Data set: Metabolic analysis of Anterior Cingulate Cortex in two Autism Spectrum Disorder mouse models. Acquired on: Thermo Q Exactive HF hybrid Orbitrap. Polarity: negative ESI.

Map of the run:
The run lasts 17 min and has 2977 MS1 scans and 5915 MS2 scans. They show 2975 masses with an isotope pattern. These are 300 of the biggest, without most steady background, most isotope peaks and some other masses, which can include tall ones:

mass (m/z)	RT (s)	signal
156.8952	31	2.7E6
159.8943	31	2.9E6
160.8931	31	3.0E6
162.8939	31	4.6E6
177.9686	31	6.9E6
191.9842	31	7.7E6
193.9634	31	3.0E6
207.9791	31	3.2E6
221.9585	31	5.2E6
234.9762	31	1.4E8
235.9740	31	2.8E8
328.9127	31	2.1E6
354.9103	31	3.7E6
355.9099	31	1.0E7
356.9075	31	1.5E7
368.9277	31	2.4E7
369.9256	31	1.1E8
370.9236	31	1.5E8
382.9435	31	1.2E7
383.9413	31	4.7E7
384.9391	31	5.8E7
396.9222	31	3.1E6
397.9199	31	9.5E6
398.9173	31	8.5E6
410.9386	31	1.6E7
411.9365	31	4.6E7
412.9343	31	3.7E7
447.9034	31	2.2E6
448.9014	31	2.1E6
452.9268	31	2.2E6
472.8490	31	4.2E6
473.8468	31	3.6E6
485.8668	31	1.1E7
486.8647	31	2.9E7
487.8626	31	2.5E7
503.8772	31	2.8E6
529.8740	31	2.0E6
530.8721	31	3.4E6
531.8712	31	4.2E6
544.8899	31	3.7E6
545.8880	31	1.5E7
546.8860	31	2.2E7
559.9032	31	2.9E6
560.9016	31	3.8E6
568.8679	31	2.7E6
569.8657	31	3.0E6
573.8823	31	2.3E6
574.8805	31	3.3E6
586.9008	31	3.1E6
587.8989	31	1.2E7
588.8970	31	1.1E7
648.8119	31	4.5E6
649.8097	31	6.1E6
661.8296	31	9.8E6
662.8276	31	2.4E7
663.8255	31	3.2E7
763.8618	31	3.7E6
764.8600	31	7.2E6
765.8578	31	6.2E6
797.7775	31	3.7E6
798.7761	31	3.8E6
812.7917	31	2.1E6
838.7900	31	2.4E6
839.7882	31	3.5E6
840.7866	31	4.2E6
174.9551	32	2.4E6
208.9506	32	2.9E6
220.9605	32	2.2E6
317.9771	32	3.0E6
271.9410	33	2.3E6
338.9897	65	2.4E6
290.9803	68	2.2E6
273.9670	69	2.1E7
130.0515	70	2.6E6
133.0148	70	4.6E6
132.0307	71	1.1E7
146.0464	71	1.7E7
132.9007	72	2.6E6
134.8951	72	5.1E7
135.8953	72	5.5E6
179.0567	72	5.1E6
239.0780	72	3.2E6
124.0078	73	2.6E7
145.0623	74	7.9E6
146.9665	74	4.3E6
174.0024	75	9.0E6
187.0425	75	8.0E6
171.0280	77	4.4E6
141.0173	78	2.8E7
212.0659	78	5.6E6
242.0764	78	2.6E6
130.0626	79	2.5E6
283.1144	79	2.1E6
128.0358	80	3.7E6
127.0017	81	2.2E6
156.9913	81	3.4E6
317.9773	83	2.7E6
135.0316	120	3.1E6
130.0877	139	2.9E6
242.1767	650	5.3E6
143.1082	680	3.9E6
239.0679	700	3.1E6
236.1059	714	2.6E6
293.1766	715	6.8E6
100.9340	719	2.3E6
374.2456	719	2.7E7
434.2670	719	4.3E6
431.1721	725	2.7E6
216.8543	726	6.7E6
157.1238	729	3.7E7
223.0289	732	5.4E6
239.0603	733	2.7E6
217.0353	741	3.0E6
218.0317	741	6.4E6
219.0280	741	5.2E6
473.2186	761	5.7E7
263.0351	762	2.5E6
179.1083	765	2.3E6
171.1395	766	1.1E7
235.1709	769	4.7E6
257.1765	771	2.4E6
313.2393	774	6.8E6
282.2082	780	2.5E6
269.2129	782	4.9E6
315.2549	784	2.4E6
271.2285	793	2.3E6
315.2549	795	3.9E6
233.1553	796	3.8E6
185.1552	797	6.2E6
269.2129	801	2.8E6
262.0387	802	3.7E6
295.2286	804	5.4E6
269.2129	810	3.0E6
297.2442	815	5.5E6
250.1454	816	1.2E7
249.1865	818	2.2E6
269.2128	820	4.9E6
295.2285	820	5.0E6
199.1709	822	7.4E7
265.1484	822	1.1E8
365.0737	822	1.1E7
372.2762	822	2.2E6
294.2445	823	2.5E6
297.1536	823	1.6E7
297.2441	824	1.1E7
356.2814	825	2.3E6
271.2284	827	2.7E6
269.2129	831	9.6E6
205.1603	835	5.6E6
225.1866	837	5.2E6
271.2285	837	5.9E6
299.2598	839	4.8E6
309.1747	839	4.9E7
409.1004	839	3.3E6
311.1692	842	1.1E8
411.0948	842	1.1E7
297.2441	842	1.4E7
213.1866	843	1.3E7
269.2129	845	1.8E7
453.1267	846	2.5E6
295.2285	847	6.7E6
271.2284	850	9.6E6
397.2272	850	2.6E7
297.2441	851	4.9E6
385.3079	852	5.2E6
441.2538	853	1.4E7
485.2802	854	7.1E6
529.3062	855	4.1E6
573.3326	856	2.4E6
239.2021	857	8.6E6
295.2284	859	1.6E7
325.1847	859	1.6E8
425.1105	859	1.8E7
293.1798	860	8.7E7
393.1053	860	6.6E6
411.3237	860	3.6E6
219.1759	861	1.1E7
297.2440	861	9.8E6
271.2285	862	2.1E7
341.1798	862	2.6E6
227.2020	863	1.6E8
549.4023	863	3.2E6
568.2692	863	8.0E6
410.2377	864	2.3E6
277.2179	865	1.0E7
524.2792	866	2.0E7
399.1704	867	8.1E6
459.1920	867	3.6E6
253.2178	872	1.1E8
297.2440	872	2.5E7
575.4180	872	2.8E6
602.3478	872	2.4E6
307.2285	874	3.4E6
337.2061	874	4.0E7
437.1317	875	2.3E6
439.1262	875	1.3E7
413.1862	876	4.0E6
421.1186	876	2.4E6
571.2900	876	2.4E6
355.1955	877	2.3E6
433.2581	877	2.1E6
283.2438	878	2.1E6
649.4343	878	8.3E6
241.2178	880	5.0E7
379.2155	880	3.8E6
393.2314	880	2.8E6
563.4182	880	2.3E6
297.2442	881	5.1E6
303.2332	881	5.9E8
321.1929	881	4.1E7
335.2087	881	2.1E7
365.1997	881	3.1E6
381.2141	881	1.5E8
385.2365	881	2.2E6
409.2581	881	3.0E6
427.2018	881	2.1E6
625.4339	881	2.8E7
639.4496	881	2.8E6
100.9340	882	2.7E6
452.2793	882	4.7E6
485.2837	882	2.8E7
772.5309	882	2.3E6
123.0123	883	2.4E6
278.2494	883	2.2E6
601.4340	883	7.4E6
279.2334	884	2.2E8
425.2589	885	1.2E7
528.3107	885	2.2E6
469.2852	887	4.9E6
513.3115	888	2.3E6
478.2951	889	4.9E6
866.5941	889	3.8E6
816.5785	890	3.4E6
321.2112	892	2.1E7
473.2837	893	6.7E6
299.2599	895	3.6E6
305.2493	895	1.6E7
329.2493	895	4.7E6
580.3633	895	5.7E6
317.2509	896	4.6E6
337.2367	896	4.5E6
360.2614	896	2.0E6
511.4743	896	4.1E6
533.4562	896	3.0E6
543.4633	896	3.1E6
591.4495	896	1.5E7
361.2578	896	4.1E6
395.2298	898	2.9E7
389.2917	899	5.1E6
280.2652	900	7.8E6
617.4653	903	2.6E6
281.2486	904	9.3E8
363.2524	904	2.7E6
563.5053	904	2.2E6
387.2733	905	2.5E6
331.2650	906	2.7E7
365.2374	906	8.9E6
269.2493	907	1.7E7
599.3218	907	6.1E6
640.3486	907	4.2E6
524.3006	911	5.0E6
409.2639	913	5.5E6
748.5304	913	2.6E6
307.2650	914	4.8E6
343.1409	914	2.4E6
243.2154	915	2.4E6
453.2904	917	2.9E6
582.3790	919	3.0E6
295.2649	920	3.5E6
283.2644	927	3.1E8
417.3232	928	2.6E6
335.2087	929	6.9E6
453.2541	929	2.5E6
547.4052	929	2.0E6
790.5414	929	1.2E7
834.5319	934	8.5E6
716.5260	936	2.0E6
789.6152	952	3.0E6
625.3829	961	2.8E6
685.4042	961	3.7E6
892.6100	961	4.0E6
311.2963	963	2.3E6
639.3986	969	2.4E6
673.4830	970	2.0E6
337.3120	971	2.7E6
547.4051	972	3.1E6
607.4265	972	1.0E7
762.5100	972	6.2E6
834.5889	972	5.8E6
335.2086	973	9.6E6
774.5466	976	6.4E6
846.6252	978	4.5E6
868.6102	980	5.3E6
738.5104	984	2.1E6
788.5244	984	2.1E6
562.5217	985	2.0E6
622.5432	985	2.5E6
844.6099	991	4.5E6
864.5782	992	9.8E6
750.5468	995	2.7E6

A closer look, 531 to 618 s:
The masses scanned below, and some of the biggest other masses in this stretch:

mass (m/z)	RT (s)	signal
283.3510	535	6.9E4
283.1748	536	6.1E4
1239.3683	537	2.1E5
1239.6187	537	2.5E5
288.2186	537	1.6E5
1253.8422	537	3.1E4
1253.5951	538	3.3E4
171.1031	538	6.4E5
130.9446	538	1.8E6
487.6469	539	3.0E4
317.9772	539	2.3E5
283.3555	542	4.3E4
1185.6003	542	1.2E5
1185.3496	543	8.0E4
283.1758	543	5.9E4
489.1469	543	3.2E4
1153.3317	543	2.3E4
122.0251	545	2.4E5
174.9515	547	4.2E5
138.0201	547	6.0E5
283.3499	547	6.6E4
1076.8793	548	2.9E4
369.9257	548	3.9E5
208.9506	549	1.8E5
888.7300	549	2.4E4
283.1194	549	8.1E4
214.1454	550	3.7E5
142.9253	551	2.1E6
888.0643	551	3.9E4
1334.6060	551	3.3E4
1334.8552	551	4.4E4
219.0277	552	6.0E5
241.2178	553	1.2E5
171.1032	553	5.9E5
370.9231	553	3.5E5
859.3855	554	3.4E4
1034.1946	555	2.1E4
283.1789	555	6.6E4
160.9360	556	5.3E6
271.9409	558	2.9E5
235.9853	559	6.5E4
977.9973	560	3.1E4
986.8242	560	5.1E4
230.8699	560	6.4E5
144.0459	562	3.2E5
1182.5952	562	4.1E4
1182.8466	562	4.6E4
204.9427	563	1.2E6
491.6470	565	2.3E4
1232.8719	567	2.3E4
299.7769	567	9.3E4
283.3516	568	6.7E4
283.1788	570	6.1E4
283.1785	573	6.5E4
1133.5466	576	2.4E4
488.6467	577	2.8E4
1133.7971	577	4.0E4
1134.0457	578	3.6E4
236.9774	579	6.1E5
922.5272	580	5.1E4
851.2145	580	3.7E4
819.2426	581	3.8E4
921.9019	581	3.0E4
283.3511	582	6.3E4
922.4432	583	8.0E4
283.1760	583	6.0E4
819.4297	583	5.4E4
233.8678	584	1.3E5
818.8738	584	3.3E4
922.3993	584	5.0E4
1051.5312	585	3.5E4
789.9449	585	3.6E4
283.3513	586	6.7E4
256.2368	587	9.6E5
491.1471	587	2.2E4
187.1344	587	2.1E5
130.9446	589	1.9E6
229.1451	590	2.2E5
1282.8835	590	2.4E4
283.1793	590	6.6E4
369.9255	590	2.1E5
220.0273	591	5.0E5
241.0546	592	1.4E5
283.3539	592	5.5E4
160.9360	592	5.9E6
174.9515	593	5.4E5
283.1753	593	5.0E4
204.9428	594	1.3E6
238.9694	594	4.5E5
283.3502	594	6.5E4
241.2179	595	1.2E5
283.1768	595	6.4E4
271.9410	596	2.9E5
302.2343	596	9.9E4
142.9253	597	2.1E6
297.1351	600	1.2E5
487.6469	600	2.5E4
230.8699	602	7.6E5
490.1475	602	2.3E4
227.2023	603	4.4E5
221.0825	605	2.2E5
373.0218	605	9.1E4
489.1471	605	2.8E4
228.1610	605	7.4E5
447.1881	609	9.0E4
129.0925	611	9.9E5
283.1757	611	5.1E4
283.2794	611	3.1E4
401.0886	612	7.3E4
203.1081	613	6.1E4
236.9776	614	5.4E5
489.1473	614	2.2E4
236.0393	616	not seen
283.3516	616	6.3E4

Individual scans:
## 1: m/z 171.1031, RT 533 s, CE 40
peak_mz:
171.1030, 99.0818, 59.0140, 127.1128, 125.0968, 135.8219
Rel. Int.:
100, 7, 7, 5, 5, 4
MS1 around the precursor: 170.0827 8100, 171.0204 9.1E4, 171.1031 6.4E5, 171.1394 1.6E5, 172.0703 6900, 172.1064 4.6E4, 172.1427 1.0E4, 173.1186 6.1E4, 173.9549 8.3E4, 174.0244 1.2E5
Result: Composition C9H15O3-; not identified further. Estimated probability 1.00.
Peak assignments: m/z 171.1030 C9H15O3- precursor; m/z 127.1128 C8H15O- loss of CO2; m/z 125.0968 C8H13O- loss of CH2O2; m/z 99.0818 C6H11O- loss of C3H4O2; m/z 59.0140 C2H3O2- loss of C7H12O

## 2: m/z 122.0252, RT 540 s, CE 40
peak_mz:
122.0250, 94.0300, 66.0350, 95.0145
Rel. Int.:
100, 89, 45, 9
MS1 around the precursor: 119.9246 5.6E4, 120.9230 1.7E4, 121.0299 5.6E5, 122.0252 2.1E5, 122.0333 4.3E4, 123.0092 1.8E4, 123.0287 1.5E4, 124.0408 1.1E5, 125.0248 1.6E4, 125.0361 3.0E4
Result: C6H4NO2-; most likely C6H5NO2 as [M-H]-. No structure assigned. Estimated probability 0.94.
Peak assignments: m/z 122.0250 C6H4NO2- precursor; m/z 95.0145 C5H3O2- loss of HCN; m/z 94.0300 C5H4NO- loss of CO; m/z 66.0350 C4H4N- loss of C2O2

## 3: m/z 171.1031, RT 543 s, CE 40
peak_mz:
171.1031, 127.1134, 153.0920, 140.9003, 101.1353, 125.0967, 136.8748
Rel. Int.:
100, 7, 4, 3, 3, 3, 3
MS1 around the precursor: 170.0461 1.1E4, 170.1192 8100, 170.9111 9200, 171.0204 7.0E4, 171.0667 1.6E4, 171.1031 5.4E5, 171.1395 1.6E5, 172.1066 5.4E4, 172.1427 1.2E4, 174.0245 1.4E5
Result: Composition C9H15O3-; not identified further. Estimated probability 0.99.
Peak assignments: m/z 171.1031 C9H15O3- precursor; m/z 153.0920 C9H13O2- loss of H2O; m/z 127.1134 C8H15O- loss of CO2; m/z 125.0967 C8H13O- loss of CH2O2

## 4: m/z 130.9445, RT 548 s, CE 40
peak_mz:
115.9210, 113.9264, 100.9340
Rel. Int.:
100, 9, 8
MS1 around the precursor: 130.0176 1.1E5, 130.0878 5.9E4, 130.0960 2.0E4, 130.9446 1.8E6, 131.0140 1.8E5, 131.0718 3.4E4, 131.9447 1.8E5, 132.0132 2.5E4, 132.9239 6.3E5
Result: Reads as inorganic or metal-containing ion. Estimated probability 0.80.

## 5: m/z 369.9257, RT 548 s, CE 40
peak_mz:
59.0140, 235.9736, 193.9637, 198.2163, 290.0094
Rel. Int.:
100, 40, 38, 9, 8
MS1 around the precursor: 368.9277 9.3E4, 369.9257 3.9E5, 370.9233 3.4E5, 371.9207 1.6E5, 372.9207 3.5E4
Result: Reads as inorganic or metal-containing ion. Estimated probability 0.80.

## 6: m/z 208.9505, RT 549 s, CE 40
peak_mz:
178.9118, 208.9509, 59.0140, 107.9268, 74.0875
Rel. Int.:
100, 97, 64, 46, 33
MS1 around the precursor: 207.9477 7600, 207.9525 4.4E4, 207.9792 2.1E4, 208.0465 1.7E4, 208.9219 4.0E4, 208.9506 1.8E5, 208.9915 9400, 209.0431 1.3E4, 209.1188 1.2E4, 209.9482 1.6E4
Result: Reads as inorganic or metal-containing ion. A better scan would help confirm this. Estimated probability 0.78.

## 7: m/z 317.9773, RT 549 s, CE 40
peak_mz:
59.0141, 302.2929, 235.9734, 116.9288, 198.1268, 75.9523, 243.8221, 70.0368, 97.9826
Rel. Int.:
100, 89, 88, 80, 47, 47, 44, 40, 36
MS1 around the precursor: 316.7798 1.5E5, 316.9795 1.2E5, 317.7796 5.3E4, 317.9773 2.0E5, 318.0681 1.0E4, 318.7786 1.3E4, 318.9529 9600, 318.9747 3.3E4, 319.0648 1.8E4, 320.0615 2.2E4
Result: Probably not a sample metabolite as such: salt cluster ion, C6H11NO8PNaK-. Estimated probability 0.85.

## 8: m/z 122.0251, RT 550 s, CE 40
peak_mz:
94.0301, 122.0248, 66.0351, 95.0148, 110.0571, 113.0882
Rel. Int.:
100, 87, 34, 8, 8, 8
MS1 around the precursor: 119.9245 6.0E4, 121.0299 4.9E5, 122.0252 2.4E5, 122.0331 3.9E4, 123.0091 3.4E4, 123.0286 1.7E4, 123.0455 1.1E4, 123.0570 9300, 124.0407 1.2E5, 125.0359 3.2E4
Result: C6H4NO2-; most likely C6H5NO2 as [M-H]-. No structure assigned. Estimated probability 0.92.
Candidates for C6H5NO2 [M-H]-, with the chance of each: 3-Hydroxyisonicotinaldehyde, O=Cc1ccncc1O (0.06); 4-oxo-1H-pyridine-2-carbaldehyde, O=Cc1cc(=O)cc[nH]1 (0.04); other (0.90)
Peak assignments: m/z 122.0248 C6H4NO2- precursor; m/z 95.0148 C5H3O2- loss of HCN; m/z 94.0301 C5H4NO- loss of CO; m/z 66.0351 C4H4N- loss of C2O2

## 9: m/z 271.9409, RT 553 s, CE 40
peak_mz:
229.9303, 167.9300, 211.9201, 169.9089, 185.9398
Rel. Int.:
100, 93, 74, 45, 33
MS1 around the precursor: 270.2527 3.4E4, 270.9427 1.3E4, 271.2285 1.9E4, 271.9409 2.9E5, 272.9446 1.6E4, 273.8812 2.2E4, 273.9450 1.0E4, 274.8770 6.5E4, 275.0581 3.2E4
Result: Reads as inorganic or metal-containing ion. Estimated probability 0.80.

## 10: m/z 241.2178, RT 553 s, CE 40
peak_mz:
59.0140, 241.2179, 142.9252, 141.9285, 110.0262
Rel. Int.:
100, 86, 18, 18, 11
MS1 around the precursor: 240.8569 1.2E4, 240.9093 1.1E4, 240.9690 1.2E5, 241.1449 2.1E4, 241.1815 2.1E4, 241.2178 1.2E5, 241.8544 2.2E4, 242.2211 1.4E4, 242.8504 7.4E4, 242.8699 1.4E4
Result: C15H29O2-; most likely C15H30O2 as [M-H]-. No structure assigned. Estimated probability 0.82. The spectrum may be mixed.
Candidates for C15H30O2 [M-H]-, with the chance of each: Tridecyl acetate, CCCCCCCCCCCCCOC(C)=O (0.07); 11-methyldodecyl acetate, CC(=O)OCCCCCCCCCCC(C)C (0.03); other (0.90)
Peak assignments: m/z 241.2179 C15H29O2- precursor; m/z 59.0140 C2H3O2- loss of C13H26

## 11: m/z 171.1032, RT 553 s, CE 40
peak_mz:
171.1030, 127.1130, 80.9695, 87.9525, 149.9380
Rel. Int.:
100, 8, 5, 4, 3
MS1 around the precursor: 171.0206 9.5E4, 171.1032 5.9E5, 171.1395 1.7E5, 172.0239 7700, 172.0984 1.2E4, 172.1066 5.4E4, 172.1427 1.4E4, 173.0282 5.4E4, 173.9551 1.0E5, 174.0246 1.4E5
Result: Composition C9H15O3-; not identified further.

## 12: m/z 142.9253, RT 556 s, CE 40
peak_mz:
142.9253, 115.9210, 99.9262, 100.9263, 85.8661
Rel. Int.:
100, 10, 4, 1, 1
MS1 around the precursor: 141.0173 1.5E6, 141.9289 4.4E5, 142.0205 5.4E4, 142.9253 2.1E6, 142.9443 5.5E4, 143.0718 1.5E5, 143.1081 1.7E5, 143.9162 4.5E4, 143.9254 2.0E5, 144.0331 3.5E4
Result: Tentative composition C3BrN2-. A better scan would help confirm this.

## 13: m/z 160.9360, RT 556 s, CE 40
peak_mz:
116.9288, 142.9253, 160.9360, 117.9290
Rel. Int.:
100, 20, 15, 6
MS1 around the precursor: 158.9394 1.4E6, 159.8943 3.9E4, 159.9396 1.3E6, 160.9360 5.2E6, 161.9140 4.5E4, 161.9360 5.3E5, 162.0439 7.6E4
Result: Reads as inorganic or metal-containing ion. Estimated probability 0.80.

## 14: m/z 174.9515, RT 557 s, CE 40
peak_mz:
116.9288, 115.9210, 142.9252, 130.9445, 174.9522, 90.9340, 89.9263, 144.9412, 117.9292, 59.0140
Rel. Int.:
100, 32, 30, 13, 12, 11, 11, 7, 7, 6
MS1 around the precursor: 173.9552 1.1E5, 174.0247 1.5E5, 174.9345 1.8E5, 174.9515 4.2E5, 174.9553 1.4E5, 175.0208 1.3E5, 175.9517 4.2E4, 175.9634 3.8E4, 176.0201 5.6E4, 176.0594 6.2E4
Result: Reads as inorganic or metal-containing ion. Estimated probability 0.80. The spectrum may be mixed.

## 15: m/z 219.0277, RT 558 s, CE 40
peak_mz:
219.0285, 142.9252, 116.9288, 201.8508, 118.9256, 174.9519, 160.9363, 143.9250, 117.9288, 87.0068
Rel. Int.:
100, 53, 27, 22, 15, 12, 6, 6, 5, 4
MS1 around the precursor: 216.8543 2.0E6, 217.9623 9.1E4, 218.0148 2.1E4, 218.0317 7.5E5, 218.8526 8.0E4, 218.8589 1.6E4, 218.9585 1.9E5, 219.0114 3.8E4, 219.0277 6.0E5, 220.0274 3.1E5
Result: Reads as inorganic or metal-containing ion. Estimated probability 0.80.

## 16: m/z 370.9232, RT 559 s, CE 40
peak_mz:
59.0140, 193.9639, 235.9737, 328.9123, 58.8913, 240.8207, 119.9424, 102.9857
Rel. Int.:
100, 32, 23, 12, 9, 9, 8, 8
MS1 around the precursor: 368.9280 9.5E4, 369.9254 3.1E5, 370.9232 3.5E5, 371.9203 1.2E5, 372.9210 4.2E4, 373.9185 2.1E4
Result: Reads as inorganic or metal-containing ion. Estimated probability 0.80.

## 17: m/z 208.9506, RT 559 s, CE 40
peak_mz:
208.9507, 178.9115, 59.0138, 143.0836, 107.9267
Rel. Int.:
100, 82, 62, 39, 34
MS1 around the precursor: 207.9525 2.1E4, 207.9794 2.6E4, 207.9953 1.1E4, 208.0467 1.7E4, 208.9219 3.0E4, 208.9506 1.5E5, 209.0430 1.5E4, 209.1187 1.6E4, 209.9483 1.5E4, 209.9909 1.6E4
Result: Reads as inorganic or metal-containing ion. A better scan would help confirm this. Estimated probability 0.78.

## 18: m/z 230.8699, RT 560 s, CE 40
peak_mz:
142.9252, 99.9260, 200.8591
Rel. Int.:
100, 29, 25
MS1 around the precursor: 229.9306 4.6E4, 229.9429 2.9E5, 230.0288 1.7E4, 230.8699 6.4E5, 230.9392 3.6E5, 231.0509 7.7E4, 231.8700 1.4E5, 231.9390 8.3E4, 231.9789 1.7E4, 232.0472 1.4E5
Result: Reads as inorganic or metal-containing ion. Estimated probability 0.80.

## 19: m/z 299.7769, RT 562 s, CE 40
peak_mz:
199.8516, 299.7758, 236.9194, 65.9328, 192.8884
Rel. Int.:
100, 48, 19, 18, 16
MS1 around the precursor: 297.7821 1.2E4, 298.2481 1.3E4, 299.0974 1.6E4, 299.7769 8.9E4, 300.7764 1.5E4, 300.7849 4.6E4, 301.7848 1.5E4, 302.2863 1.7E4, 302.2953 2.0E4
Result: Reads as inorganic or metal-containing ion. Estimated probability 0.65.

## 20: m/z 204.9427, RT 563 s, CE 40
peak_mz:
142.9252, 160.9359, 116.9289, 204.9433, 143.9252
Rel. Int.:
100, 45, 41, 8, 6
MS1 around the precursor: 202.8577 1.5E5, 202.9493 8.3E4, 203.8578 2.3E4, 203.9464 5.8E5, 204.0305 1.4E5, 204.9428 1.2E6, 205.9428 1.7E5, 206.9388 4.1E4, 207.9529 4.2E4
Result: Reads as inorganic or metal-containing ion. Estimated probability 0.80.

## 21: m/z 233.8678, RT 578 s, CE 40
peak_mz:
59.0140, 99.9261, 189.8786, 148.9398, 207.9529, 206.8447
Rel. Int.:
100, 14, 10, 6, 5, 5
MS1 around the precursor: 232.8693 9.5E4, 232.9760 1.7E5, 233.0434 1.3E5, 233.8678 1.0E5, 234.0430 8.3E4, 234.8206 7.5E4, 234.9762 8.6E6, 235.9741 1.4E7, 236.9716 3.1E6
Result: Reads as inorganic or metal-containing ion. Estimated probability 0.80.

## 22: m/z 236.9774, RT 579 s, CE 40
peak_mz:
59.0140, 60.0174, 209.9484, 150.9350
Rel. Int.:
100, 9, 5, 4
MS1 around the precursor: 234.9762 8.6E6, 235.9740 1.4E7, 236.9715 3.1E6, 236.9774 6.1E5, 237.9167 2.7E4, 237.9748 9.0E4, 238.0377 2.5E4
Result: Formula candidates: C7H10BrO4-, score 0.15. The spectrum may be mixed.

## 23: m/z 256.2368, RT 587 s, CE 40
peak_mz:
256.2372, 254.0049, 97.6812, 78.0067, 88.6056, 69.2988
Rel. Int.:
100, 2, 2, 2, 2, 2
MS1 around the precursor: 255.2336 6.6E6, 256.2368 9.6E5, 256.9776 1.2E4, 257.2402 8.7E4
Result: Tentative composition C16H31O2-. The selected precursor is its M+1 isotope peak.

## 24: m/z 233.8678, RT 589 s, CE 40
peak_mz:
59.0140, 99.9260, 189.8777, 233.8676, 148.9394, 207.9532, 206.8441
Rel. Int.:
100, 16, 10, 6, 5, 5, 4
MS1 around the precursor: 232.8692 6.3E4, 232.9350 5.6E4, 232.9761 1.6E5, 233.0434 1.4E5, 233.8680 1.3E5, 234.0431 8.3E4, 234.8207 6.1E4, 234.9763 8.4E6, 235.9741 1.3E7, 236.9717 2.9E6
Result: Reads as inorganic or metal-containing ion. Estimated probability 0.80. The spectrum may be mixed.

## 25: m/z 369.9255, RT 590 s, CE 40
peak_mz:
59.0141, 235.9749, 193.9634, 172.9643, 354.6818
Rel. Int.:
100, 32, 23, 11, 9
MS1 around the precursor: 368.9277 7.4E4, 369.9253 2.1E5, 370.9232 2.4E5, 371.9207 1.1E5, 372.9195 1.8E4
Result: Reads as inorganic or metal-containing ion. Estimated probability 0.80.

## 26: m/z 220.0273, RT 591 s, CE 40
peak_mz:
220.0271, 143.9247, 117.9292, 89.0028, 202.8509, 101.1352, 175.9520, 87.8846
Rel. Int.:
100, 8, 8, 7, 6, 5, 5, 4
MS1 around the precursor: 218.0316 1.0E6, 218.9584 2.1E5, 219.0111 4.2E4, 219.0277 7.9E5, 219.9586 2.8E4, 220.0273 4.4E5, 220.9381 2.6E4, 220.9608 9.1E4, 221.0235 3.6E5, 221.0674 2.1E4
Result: Reads as inorganic or metal-containing ion. Estimated probability 0.80.

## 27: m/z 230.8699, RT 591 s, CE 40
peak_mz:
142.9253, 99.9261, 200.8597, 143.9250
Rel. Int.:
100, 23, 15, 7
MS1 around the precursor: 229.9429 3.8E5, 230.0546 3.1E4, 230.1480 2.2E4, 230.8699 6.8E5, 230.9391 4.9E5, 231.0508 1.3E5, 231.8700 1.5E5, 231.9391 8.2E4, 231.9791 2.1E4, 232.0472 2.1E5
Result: Reads as inorganic or metal-containing ion. Estimated probability 0.80.

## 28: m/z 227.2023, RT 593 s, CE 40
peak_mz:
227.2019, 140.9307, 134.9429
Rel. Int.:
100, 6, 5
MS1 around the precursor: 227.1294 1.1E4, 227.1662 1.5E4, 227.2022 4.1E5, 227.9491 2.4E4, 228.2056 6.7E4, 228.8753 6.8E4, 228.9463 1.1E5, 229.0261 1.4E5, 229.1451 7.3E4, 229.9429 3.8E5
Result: Tentative composition C14H27O2-. A better scan would help confirm this.

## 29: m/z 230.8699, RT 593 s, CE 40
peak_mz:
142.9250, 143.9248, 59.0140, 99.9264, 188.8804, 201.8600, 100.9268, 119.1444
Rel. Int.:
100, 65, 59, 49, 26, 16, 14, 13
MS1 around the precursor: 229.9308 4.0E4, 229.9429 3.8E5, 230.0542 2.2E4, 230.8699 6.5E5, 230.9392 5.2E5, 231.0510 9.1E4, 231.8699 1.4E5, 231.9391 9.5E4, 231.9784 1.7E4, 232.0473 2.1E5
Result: Reads as inorganic or metal-containing ion. Estimated probability 0.80.

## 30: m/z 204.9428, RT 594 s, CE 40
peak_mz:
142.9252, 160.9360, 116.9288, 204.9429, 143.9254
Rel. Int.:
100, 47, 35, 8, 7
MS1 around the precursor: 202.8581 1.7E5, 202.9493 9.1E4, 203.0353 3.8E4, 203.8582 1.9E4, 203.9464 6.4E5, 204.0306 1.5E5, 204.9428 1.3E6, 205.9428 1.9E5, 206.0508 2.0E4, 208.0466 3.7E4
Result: Reads as inorganic or metal-containing ion. Estimated probability 0.80.

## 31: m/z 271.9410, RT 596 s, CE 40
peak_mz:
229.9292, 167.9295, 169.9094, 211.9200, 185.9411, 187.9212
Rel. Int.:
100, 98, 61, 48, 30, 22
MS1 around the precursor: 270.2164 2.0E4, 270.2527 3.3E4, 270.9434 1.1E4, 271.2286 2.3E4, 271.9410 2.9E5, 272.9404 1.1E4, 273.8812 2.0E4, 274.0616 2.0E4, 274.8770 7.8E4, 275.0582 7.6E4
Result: Reads as inorganic or metal-containing ion. Estimated probability 0.80.

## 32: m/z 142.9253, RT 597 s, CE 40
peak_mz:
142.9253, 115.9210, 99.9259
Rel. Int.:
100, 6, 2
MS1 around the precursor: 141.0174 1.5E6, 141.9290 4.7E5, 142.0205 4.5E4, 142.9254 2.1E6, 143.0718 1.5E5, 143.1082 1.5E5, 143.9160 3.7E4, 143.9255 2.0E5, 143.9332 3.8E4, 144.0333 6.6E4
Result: Tentative composition C3BrN2-.

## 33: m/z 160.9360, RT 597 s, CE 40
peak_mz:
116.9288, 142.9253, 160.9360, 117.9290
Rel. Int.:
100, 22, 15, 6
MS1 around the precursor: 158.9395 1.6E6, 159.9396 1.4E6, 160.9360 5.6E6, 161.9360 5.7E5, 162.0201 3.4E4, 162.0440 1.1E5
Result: Reads as inorganic or metal-containing ion. Estimated probability 0.80.

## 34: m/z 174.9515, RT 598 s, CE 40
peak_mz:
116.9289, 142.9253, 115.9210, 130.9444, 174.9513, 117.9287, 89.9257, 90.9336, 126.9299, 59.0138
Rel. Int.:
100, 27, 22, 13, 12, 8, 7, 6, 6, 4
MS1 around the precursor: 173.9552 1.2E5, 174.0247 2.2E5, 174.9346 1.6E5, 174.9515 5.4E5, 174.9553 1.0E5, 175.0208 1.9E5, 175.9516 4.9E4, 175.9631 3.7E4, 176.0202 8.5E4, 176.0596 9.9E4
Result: Reads as inorganic or metal-containing ion. Estimated probability 0.80.

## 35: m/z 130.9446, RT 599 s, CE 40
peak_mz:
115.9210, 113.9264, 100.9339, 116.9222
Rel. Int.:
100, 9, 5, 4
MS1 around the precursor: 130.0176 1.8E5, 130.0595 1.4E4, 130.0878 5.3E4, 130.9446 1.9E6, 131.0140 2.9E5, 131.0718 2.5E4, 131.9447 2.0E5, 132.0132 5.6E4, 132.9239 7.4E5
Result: Reads as inorganic or metal-containing ion. Estimated probability 0.80.

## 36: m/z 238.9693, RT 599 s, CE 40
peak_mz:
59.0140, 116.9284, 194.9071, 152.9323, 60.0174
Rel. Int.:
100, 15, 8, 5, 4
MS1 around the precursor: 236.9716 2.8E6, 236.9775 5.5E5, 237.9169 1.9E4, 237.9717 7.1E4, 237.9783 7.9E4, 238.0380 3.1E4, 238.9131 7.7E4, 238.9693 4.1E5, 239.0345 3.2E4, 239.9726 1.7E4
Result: Formula candidates: C6H7O6S2-, score 0.30; C9H4ClN2O2S-, score 0.09.

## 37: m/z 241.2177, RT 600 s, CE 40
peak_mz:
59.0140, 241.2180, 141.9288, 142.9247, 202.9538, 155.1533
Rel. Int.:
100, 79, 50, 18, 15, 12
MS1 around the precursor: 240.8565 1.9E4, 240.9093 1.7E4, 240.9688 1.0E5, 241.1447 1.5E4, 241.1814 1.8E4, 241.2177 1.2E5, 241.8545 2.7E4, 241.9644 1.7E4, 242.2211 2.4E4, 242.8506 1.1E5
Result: Tentative composition C15H29O2-. Estimated probability 0.81. The spectrum may be mixed.
Peak assignments: m/z 241.2180 C15H29O2- precursor; m/z 59.0140 C2H3O2- loss of C13H26

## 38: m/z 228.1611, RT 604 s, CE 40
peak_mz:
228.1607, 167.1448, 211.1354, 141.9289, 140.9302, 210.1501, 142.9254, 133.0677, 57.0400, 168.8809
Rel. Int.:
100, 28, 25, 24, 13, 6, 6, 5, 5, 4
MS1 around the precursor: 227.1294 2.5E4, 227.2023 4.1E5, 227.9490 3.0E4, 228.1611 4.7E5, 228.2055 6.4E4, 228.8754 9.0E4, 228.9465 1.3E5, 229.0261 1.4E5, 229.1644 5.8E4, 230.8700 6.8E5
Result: C12H22NO3-; most likely C12H23NO3 as [M-H]-. No structure assigned. Estimated probability 0.98.
Candidates for C12H23NO3 [M-H]-, with the chance of each: 12-amino-12-oxododecanoic acid, NC(=O)CCCCCCCCCCC(=O)O (in silico) (0.20); other (0.80)
Peak assignments: m/z 228.1607 C12H22NO3- precursor; m/z 211.1354 C12H19O3- loss of NH3; m/z 210.1501 C12H20NO2- loss of H2O; m/z 167.1448 C11H19O- loss of CH3NO2

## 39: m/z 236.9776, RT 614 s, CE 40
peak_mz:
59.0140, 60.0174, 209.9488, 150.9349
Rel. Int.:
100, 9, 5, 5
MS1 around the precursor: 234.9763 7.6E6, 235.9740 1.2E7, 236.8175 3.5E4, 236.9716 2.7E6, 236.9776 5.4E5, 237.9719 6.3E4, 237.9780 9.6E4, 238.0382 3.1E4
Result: Formula candidates: C7H10BrO4-, score 0.10. The spectrum may be mixed.

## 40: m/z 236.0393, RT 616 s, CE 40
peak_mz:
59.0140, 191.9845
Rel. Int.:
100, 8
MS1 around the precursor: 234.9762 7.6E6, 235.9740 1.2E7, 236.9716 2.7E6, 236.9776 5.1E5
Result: C11H10NO3S-; most likely C11H11NO3S as [M-H]-. No structure assigned. Estimated probability 0.87.
Peak assignments: m/z 59.0140 C2H3O2- loss of C9H7NOS

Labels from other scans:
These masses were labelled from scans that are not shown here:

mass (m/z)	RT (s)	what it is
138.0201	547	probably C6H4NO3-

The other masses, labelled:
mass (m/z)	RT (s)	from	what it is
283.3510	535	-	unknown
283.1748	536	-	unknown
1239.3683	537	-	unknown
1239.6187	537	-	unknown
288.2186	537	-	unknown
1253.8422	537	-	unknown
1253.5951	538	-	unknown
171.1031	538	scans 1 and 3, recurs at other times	C9H15O3- (perhaps background, or a peak's tail)
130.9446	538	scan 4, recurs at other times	probably an inorganic or metal-containing ion (perhaps background, or a peak's tail)
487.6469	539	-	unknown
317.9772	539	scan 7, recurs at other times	probably a salt cluster ion (perhaps background, or a peak's tail)
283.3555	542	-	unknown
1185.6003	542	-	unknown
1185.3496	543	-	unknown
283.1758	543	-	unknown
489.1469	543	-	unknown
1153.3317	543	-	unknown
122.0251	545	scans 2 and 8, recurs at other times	probably C6H5NO2 [M-H]- (perhaps background, or a peak's tail)
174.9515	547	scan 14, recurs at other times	probably an inorganic or metal-containing ion (perhaps background, or a peak's tail)
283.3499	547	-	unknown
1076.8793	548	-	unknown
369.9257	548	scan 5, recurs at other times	probably an inorganic or metal-containing ion (perhaps background, or a peak's tail)
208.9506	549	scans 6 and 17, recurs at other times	probably an inorganic or metal-containing ion (perhaps background, or a peak's tail)
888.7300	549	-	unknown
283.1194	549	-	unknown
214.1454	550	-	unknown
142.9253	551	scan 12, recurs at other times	tentatively C3BrN2- (perhaps background, or a peak's tail)
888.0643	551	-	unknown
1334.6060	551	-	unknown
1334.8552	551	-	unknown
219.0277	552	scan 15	probably an inorganic or metal-containing ion
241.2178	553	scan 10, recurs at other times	probably C15H30O2 [M-H]- (the spectrum may be mixed) (perhaps background, or a peak's tail)
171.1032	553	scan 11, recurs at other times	probably C9H15O3- (perhaps background, or a peak's tail)
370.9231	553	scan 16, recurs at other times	probably an inorganic or metal-containing ion (perhaps background, or a peak's tail)
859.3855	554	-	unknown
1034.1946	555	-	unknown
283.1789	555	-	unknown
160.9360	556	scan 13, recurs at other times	probably an inorganic or metal-containing ion (perhaps background, or a peak's tail)
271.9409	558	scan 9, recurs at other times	probably an inorganic or metal-containing ion (perhaps background, or a peak's tail)
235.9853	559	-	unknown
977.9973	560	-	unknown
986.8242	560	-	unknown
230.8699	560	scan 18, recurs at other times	probably an inorganic or metal-containing ion (perhaps background, or a peak's tail)
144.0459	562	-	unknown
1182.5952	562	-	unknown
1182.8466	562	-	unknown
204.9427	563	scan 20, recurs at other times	probably an inorganic or metal-containing ion (perhaps background, or a peak's tail)
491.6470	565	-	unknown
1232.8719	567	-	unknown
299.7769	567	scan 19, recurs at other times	probably an inorganic or metal-containing ion (perhaps background, or a peak's tail)
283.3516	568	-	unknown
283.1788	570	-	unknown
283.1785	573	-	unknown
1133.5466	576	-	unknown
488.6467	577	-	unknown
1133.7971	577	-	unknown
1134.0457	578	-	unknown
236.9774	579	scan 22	unknown
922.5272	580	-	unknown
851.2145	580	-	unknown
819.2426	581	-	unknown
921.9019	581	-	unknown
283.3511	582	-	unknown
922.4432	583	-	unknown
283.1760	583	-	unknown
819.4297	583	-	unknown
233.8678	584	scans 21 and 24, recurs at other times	probably an inorganic or metal-containing ion (perhaps background, or a peak's tail)
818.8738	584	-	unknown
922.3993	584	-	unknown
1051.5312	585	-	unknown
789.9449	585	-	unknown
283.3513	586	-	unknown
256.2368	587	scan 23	perhaps an isotope peak of C16H31O2-
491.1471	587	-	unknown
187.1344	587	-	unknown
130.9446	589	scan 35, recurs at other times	probably an inorganic or metal-containing ion (perhaps background, or a peak's tail)
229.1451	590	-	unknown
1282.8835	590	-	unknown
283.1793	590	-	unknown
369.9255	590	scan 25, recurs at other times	probably an inorganic or metal-containing ion (perhaps background, or a peak's tail)
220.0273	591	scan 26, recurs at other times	probably an inorganic or metal-containing ion (perhaps background, or a peak's tail)
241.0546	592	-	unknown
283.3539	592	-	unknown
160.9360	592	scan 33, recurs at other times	probably an inorganic or metal-containing ion (perhaps background, or a peak's tail)
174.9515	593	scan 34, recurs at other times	probably an inorganic or metal-containing ion (perhaps background, or a peak's tail)
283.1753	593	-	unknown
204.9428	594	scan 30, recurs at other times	probably an inorganic or metal-containing ion (perhaps background, or a peak's tail)
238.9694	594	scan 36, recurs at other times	unknown (perhaps background, or a peak's tail)
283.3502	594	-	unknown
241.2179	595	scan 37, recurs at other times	tentatively C15H29O2- (the spectrum may be mixed) (perhaps background, or a peak's tail)
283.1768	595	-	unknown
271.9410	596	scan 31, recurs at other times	probably an inorganic or metal-containing ion (perhaps background, or a peak's tail)
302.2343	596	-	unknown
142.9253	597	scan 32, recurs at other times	tentatively C3BrN2- (perhaps background, or a peak's tail)
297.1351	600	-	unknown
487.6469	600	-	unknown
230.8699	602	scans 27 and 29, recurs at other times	probably an inorganic or metal-containing ion (perhaps background, or a peak's tail)
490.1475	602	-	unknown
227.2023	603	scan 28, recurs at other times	tentatively C14H27O2- (perhaps background, or a peak's tail)
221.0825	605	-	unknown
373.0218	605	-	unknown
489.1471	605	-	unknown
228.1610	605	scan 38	probably C12H23NO3 [M-H]-
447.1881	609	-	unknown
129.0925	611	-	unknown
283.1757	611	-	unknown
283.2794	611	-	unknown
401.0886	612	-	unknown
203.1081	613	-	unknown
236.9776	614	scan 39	unknown
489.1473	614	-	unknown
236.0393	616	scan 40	probably C11H11NO3S [M-H]- (not in the survey scan, so doubtful)
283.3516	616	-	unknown